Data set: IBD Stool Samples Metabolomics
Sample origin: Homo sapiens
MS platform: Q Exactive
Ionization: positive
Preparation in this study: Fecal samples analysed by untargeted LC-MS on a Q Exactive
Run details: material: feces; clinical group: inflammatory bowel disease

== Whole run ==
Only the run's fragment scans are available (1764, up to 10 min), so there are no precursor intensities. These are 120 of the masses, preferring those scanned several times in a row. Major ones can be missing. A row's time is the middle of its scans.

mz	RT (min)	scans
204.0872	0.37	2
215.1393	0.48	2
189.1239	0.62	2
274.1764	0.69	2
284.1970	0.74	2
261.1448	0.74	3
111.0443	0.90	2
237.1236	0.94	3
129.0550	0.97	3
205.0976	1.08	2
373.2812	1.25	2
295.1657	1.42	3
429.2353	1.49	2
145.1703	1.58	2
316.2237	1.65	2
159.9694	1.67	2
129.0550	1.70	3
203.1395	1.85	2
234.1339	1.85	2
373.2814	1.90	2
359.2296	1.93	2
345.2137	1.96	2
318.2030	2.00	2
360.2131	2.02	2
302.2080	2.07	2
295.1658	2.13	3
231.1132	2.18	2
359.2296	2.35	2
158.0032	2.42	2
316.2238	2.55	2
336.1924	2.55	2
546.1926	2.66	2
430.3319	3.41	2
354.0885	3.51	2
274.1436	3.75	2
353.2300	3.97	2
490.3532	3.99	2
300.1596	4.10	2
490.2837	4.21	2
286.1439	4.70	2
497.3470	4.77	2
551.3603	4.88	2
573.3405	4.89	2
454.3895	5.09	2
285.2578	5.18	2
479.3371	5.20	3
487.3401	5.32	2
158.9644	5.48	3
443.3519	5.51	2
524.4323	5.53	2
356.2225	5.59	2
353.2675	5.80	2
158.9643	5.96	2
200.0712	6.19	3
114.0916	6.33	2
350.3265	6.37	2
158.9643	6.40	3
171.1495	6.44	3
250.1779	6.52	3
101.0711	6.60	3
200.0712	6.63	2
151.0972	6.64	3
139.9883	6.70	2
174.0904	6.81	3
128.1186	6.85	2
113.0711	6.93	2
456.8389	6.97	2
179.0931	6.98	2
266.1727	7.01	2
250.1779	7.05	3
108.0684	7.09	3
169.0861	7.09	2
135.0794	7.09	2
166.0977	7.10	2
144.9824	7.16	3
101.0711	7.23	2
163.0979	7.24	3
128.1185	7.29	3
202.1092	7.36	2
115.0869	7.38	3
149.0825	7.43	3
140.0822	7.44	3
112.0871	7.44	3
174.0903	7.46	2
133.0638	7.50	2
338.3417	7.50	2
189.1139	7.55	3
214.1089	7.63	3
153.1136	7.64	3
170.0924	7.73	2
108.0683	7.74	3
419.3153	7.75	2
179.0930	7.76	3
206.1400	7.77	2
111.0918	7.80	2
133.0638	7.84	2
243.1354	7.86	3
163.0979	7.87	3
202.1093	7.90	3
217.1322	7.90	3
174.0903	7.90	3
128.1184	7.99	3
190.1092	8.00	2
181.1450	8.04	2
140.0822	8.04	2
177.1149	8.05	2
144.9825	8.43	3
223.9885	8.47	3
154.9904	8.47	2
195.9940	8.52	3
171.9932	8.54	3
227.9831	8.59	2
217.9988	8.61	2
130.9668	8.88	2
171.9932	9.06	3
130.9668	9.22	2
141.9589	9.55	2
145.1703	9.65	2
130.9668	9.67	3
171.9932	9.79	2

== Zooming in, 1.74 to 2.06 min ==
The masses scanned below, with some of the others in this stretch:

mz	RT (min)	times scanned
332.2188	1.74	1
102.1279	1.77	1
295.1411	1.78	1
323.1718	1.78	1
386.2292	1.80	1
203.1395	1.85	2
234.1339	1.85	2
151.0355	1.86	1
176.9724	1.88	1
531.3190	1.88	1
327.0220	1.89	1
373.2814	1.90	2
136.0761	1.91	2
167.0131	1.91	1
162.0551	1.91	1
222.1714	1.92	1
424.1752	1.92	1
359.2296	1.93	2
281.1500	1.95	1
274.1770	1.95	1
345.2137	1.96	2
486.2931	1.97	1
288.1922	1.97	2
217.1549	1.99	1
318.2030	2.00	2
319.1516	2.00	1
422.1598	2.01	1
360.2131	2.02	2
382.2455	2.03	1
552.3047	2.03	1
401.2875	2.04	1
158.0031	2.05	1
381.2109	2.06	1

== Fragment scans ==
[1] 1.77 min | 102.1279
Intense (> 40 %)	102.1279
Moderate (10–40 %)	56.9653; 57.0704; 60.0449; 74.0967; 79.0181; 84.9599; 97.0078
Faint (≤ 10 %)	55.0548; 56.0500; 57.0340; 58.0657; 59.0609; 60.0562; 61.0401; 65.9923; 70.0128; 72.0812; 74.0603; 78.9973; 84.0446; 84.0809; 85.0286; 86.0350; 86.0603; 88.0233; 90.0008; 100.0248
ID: Ion formula probably C6H16N+.

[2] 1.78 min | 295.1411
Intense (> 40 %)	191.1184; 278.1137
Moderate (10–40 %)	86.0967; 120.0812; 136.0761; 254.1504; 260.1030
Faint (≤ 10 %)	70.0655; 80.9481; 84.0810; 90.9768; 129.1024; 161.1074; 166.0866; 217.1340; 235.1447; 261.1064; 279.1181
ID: Mass differences fit NH3 to 278.1137. Tentative formulas, best first: C13H19N4O4+, score 0.76. If right, neutral C13H18N4O4, [M+H]+. If C13H19N4O4+: peaks explained: 278.1137 C13H16N3O4+, 260.1030 C13H14N3O3+, 191.1184 C11H15N2O+, 166.0866 C9H12NO2+, 161.1074 C10H13N2+, 136.0761 C8H10NO+, 120.0812 C8H10N+, 86.0967 C5H12N+, 84.0810 C5H10N+. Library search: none.

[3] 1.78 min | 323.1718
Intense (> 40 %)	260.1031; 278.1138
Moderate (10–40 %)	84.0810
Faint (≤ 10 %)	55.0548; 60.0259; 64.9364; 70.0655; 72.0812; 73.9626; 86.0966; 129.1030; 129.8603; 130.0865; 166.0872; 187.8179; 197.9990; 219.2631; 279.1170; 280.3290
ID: C15H23N4O4+; most likely C15H22N4O4 as [M+H]+. No structure assigned. A better scan would help confirm this. Confidence 0.74.
Fragment ions: 55.0548 C4H7+; 70.0655 C4H8N+; 84.0810 C5H10N+; 86.0966 C5H12N+; 129.1030 C6H13N2O+ (C9H10N2O3 lost); 130.0865 C6H12NO2+ (C9H11N3O2 lost); 166.0872 C9H12NO2+ (C6H11N3O2 lost); 260.1031 C13H14N3O3+; 278.1138 C13H16N3O4+ (C2H7N lost)

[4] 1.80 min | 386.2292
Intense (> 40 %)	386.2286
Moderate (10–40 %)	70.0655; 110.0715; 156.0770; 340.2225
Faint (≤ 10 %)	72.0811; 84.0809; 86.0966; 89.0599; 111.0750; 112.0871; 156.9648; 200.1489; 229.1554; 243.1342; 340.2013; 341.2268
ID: Ion formula probably C18H32N3O6+. Confidence 0.74.
Fragment ions: 70.0655 C4H8N+; 72.0811 C4H10N+; 84.0809 C5H10N+; 86.0966 C5H12N+; 89.0599 C4H9O2+; 110.0715 C5H8N3+; 112.0871 C5H10N3+; 156.0770 C6H10N3O2+; 229.1554 C11H21N2O3+ (C7H11NO3 lost); 243.1342 C11H19N2O4+ (C7H13NO2 lost); 386.2286 precursor

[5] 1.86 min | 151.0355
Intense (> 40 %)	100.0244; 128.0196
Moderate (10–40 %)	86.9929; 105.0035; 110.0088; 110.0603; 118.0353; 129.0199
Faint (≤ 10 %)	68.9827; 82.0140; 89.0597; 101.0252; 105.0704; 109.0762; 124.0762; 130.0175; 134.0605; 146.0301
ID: Reads as magnesium adduct ion (MgC5H7N2O2+). Confidence 0.79.

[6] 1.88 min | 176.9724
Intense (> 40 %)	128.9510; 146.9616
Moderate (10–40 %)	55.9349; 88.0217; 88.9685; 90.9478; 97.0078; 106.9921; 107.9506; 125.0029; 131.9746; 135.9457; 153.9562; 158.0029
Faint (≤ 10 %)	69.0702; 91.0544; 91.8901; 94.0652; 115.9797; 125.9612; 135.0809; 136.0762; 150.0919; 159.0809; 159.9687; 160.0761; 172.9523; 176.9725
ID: Reads as inorganic or metal-containing ion. Confidence 0.80.

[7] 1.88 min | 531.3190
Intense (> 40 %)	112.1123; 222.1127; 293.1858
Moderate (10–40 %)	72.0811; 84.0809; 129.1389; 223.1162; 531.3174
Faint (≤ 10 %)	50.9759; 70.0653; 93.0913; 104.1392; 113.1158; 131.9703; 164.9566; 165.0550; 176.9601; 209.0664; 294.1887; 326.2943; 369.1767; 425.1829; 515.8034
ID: Tentatively Kukoamine A, O=C(CCc1ccc(O)c(O)c1)NCCCNCCCCNCCCNC(=O)CCc1ccc(O)c(O)c1 or a related isomer (C28H42N4O6, [M+H]+). Confidence 0.64. Class: Phenols.
Structure candidates for C28H42N4O6 [M+H]+, most likely first: 30% Kukoamine A, O=C(CCc1ccc(O)c(O)c1)NCCCNCCCCNCCCNC(=O)CCc1ccc(O)c(O)c1; 20% Kukoamine B, NCCCN(CCCCNCCCNC(=O)CCc1ccc(O)c(O)c1)C(=O)CCc1ccc(O)c(O)c1; 11% Kukoamine D, NCCCNCCCCN(CCCNC(=O)CCc1ccc(O)c(O)c1)C(=O)CCc1ccc(O)c(O)c1; 5% NCCCNCCCCNCCCN(C(=O)CCc1ccc(O)c(O)c1)C(=O)CCc1ccc(O)c(O)c1; 4% Kukoamine C, NCCCN(CCCCN(CCCN)C(=O)CCc1ccc(O)c(O)c1)C(=O)CCc1ccc(O)c(O)c1; 30% not listed
Fragment ions: 70.0653 C4H8N+; 72.0811 C4H10N+; 84.0809 C5H10N+; 112.1123 C7H14N+; 129.1389 C7H17N2+; 165.0550 C9H9O3+; 209.0664 C8H9N4O3+; 222.1127 C12H16NO3+; 293.1858 C16H25N2O3+; 369.1767 C16H25N4O6+ (C12H18 lost); 531.3174 precursor

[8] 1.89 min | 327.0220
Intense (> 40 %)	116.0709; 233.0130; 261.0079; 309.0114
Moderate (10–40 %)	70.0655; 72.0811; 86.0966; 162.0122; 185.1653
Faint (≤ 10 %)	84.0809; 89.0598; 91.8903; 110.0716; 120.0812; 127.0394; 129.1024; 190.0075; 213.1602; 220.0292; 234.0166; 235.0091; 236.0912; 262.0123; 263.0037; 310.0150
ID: Likely Hirudonucleodisulfide b, CSc1c(C(O)CO)sc2nc3[nH]c(=O)[nH]c(=O)c3nc12 (C11H10N4O4S2, [M+H]+). Confidence 0.73. Class: Pteridines and derivatives.
Structure candidates for C11H10N4O4S2 [M+H]+, most likely first: 73% Hirudonucleodisulfide b, CSc1c(C(O)CO)sc2nc3[nH]c(=O)[nH]c(=O)c3nc12; 27% not listed
Fragment ions: 120.0812 C8H10N+; 127.0394 C6H7O3+ (C5H4N4OS2 lost); 162.0122 C7H4N3S+ (C4H7NO4S lost); 233.0130 C9H5N4O2S+ (C2H6O2S lost); 309.0114 C11H9N4O3S2+ (H2O lost)

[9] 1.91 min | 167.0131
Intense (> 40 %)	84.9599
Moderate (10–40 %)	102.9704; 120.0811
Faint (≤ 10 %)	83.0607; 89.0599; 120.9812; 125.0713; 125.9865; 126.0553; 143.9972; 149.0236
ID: Reads as calcium adduct ion (CaC5H7N2O2+). Confidence 0.65.

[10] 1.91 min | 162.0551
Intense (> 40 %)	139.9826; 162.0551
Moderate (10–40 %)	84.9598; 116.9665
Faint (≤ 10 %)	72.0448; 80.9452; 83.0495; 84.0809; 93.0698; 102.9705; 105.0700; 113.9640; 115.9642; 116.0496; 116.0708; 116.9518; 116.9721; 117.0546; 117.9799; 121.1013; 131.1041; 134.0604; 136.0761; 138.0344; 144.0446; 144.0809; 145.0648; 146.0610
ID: Ion formula probably C9H8NO2+.

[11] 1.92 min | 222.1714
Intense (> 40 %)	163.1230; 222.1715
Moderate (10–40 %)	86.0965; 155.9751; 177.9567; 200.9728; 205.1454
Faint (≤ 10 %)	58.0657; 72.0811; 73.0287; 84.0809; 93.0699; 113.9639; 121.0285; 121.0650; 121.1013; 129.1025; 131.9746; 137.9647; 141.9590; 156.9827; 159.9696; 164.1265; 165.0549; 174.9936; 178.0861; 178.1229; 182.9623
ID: Ion formula probably C11H20N5+. Confidence 0.73.
Fragment ions: 58.0657 C3H8N+ (C8H12N4 lost); 72.0811 C4H10N+ (C7H10N4 lost); 84.0809 C5H10N+ (C6H10N4 lost); 86.0965 C5H12N+ (C6H8N4 lost); 93.0699 C7H9+ (C4H11N5 lost); 163.1230 C10H15N2+ (CH5N3 lost); 205.1454 C11H17N4+ (NH3 lost); 222.1715 precursor

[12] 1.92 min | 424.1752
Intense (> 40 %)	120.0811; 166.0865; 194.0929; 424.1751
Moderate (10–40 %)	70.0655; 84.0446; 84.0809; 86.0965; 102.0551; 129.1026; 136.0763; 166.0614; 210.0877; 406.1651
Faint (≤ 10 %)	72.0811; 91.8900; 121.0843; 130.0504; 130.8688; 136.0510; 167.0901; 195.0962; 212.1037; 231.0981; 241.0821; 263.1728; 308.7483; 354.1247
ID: Mass differences fit H2O to 406.1651. Low-mass fragments fit 136.0763 C8H10NO+, 130.0504 C5H8NO3+, 129.1026 C6H13N2O+, 120.0811 C8H10N+, 102.0551 C4H8NO2+, 86.0965 C5H12N+, 84.0809 C5H10N+, 84.0446 C4H6NO+, 72.0811 C4H10N+, 70.0655 C4H8N+. Often a marker: 120.0811 (phenylalanine immonium), 86.0965 (leucine or isoleucine immonium), 84.0809 (lysine or pipecolate immonium); isomers are possible. Tentative formulas, best first: C16H30N3O8S+, score 0.24. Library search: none.

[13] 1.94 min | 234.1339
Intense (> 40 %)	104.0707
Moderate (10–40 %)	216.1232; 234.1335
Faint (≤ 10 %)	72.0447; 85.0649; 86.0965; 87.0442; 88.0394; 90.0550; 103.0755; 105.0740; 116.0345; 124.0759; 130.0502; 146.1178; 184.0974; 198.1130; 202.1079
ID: Tentatively Methyl pantothenate, COC(=O)CCNC(=O)C(O)C(C)(C)CO (C10H19NO5, [M+H]+). Confidence 0.64. Class: Carboxylic acids and derivatives.
Structure candidates for C10H19NO5 [M+H]+, most likely first: 64% Methyl pantothenate, COC(=O)CCNC(=O)C(O)C(C)(C)CO; 36% not listed
Fragment ions: 72.0447 C3H6NO+ (C7H14O4 lost); 85.0649 C5H9O+ (C5H11NO4 lost); 86.0965 C5H12N+ (C5H8O5 lost); 88.0394 C3H6NO2+ (C7H14O3 lost); 90.0550 C3H8NO2+ (C7H12O3 lost); 104.0707 C4H10NO2+ (C6H10O3 lost); 124.0759 C7H10NO+; 130.0502 C5H8NO3+ (C5H12O2 lost); 184.0974 C9H14NO3+; 202.1079 C9H16NO4+ (CH4O lost); 216.1232 C10H18NO4+ (H2O lost); 234.1335 precursor

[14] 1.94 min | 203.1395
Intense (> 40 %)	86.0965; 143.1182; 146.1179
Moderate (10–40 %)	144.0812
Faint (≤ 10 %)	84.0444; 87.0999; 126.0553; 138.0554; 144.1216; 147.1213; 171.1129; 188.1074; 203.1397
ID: Tentatively methyl (2S)-2-[(2-aminoacetyl)amino]-4-methylpentanoate, COC(=O)C(CC(C)C)NC(=O)CN or a related isomer (C9H18N2O3, [M+H]+). Confidence 0.63. Class: Carboxylic acids and derivatives.
Fragment ions: 86.0965 C5H12N+ (C4H7NO3 lost); 143.1182 C7H15N2O+ (C2H4O2 lost); 146.1179 C7H16NO2+ (C2H3NO lost); 203.1397 precursor

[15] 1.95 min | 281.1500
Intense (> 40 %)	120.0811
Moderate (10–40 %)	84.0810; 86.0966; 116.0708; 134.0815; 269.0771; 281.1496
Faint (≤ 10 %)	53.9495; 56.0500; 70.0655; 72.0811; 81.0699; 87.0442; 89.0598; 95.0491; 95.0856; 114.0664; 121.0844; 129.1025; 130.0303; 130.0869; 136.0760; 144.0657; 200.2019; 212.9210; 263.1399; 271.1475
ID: C14H21N2O4+; most likely C14H20N2O4 as [M+H]+. No structure assigned. Confidence 0.95.
Structure candidates for C14H20N2O4 [M+H]+, most likely first: 21% COC(=O)C(NC(=O)C(N)Cc1ccccc1)C(C)O (in silico); 79% not listed
Fragment ions: 56.0500 C3H6N+; 70.0655 C4H8N+; 72.0811 C4H10N+; 84.0810 C5H10N+ (C9H11NO4 lost); 86.0966 C5H12N+ (C9H9NO4 lost); 95.0491 C6H7O+ (C8H14N2O3 lost); 95.0856 C7H11+ (C7H10N2O4 lost); 116.0708 C5H10NO2+ (C9H11NO2 lost); 120.0811 C8H10N+ (C6H11NO4 lost); 129.1025 C6H13N2O+ (C8H8O3 lost); 130.0869 C6H12NO2+ (C8H9NO2 lost); 134.0815 C5H12NO3+ (C9H9NO lost); 136.0760 C8H10NO+ (C6H11NO3 lost); 144.0657 C6H10NO3+ (C8H11NO lost); 263.1399 C14H19N2O3+ (H2O lost); 281.1496 precursor

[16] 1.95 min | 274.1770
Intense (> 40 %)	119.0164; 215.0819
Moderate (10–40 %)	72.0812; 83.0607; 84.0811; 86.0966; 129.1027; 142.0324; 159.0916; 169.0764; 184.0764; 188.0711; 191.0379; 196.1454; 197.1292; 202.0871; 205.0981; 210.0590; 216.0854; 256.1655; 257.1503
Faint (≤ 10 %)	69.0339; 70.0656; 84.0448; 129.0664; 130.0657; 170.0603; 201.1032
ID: The ion is C12H24N3O4+. A better scan would help confirm this. Some main peaks are unassigned, so the spectrum may be mixed.

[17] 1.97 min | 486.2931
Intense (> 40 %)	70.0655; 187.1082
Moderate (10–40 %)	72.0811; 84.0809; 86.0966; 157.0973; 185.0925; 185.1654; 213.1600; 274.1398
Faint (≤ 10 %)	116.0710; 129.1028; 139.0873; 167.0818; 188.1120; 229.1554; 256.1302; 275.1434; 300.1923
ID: C22H40N5O7+; most likely C22H39N5O7 as [M+H]+. No structure assigned. Confidence 0.99. Class: Polypeptides.
Structure candidates for C22H39N5O7 [M+H]+, most likely first: 11% CC(C)CC(NC(=O)C(N)C(C)C)C(=O)NC(CO)C(=O)N1CCCC1C(=O)NC(C)C(=O)O; 3% CCC(C)C(NC(=O)C(N)C(C)C)C(=O)NC(CO)C(=O)N1CCCC1C(=O)NC(C)C(=O)O (in silico); 86% not listed
Fragment ions: 70.0655 C4H8N+; 72.0811 C4H10N+; 84.0809 C5H10N+; 86.0966 C5H12N+; 116.0710 C5H10NO2+; 129.1028 C6H13N2O+; 139.0873 C7H11N2O+; 157.0973 C7H13N2O2+; 185.0925 C8H13N2O3+; 185.1654 C10H21N2O+; 187.1082 C8H15N2O3+; 213.1600 C11H21N2O2+; 229.1554 C11H21N2O3+; 256.1302 C11H18N3O4+; 274.1398 C11H20N3O5+; 300.1923 C14H26N3O4+ (C8H14N2O3 lost)

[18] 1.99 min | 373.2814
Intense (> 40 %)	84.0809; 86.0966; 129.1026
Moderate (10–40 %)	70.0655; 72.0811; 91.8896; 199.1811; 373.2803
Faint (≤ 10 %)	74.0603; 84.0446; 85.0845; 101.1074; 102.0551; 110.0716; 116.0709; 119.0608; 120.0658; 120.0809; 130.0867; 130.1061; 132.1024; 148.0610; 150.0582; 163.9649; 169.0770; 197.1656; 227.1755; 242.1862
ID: Tentatively Lys-Ile-Leu, CCC(C)C(NC(=O)C(N)CCCCN)C(=O)NC(CC(C)C)C(=O)O or a related isomer (C18H36N4O4, [M+H]+). Confidence 0.52. Class: Polypeptides.
Fragment ions: 70.0655 C4H8N+; 72.0811 C4H10N+; 74.0603 C3H8NO+; 84.0446 C4H6NO+; 84.0809 C5H10N+; 86.0966 C5H12N+; 101.1074 C5H13N2+; 102.0551 C4H8NO2+; 110.0716 C5H8N3+; 116.0709 C5H10NO2+; 119.0608 C7H7N2+; 120.0658 C4H10NO3+; 120.0809 C8H10N+; 129.1026 C6H13N2O+; 130.0867 C6H12NO2+; 132.1024 C6H14NO2+; 148.0610 C5H10NO4+; 197.1656 C11H21N2O+ (C7H16N2O3 lost); 199.1811 C11H23N2O+ (C7H14N2O3 lost); 227.1755 C12H23N2O2+ (C6H14N2O2 lost); 242.1862 C12H24N3O2+ (C6H13NO2 lost); 373.2803 precursor

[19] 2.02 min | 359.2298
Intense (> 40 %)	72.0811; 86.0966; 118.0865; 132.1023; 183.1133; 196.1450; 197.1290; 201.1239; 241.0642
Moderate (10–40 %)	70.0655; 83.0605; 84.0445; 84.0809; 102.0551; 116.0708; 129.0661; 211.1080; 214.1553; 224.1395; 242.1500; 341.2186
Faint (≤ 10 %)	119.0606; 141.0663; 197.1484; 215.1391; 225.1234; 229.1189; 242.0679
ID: Tentatively Gln-Val-Leu, CC(C)CC(NC(=O)C(NC(=O)C(N)CCC(N)=O)C(C)C)C(=O)O or a related isomer (C16H30N4O5, [M+H]+). Confidence 0.51.
Structure candidates for C16H30N4O5 [M+H]+, most likely first: 33% Gln-Val-Leu, CC(C)CC(NC(=O)C(NC(=O)C(N)CCC(N)=O)C(C)C)C(=O)O; 12% Gln-Val-Ile, CCC(C)C(NC(=O)C(NC(=O)C(N)CCC(N)=O)C(C)C)C(=O)O; 55% not listed
Fragment ions: 70.0655 C4H8N+; 72.0811 C4H10N+; 83.0605 C4H7N2+; 84.0445 C4H6NO+; 84.0809 C5H10N+; 86.0966 C5H12N+; 102.0551 C4H8NO2+; 116.0708 C5H10NO2+; 118.0865 C5H12NO2+; 119.0606 C7H7N2+; 129.0661 C5H9N2O2+; 132.1023 C6H14NO2+; 141.0663 C6H9N2O2+; 183.1133 C9H15N2O2+ (C7H16N2O3 lost); 196.1450 C10H18N3O+ (C6H13NO4 lost); 197.1290 C10H17N2O2+ (C6H14N2O3 lost); 201.1239 C9H17N2O3+ (C7H14N2O2 lost); 211.1080 C10H15N2O3+ (C6H16N2O2 lost); 214.1553 C10H20N3O2+ (C6H11NO3 lost); 215.1391 C10H19N2O3+ (C6H12N2O2 lost); 224.1395 C11H18N3O2+ (C5H13NO3 lost); 225.1234 C11H17N2O3+ (C5H14N2O2 lost); 229.1189 C10H17N2O4+ (C6H14N2O lost); 242.1500 C11H20N3O3+ (C5H11NO2 lost); 341.2186 C16H29N4O4+ (H2O lost)

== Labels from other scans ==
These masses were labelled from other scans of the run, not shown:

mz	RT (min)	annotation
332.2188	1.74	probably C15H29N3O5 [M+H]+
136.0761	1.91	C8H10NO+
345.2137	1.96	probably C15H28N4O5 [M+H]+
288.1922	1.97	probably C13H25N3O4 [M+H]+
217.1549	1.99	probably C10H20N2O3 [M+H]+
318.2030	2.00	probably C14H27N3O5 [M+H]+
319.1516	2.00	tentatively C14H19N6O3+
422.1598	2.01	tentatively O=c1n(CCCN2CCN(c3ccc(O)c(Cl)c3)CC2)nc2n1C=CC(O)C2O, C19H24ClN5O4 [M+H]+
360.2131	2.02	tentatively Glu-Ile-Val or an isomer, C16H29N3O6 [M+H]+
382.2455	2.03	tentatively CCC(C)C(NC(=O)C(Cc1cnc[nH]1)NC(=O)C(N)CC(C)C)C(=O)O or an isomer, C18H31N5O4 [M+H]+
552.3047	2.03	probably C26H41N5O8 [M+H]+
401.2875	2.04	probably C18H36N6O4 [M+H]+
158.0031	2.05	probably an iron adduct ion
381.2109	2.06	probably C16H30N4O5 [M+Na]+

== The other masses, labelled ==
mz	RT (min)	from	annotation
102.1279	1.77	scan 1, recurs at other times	tentatively C6H16N+ (perhaps background, or a peak's tail)
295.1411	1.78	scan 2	unlabelled
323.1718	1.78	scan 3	probably C15H22N4O4 [M+H]+
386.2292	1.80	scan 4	tentatively C18H32N3O6+
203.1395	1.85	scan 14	tentatively methyl (2S)-2-[(2-aminoacetyl)amino]-4-methylpentanoate or an isomer, C9H18N2O3 [M+H]+
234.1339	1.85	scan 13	tentatively Methyl pantothenate, C10H19NO5 [M+H]+
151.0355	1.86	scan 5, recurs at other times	probably a magnesium adduct ion (perhaps background, or a peak's tail)
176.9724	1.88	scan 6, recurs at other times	probably an inorganic or metal-containing ion (perhaps background, or a peak's tail)
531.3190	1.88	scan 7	tentatively Kukoamine A or an isomer, C28H42N4O6 [M+H]+
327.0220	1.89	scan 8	likely Hirudonucleodisulfide b, C11H10N4O4S2 [M+H]+
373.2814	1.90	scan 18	tentatively Lys-Ile-Leu or an isomer, C18H36N4O4 [M+H]+
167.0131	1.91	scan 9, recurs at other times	probably a calcium adduct ion (perhaps background, or a peak's tail)
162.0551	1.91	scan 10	tentatively C9H8NO2+
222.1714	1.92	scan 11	tentatively C11H20N5+
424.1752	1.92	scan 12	unlabelled
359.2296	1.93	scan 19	tentatively Gln-Val-Leu or an isomer, C16H30N4O5 [M+H]+
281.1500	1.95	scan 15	probably C14H20N2O4 [M+H]+
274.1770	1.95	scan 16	probably C12H24N3O4+ (the spectrum may be mixed)
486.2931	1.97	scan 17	probably C22H39N5O7 [M+H]+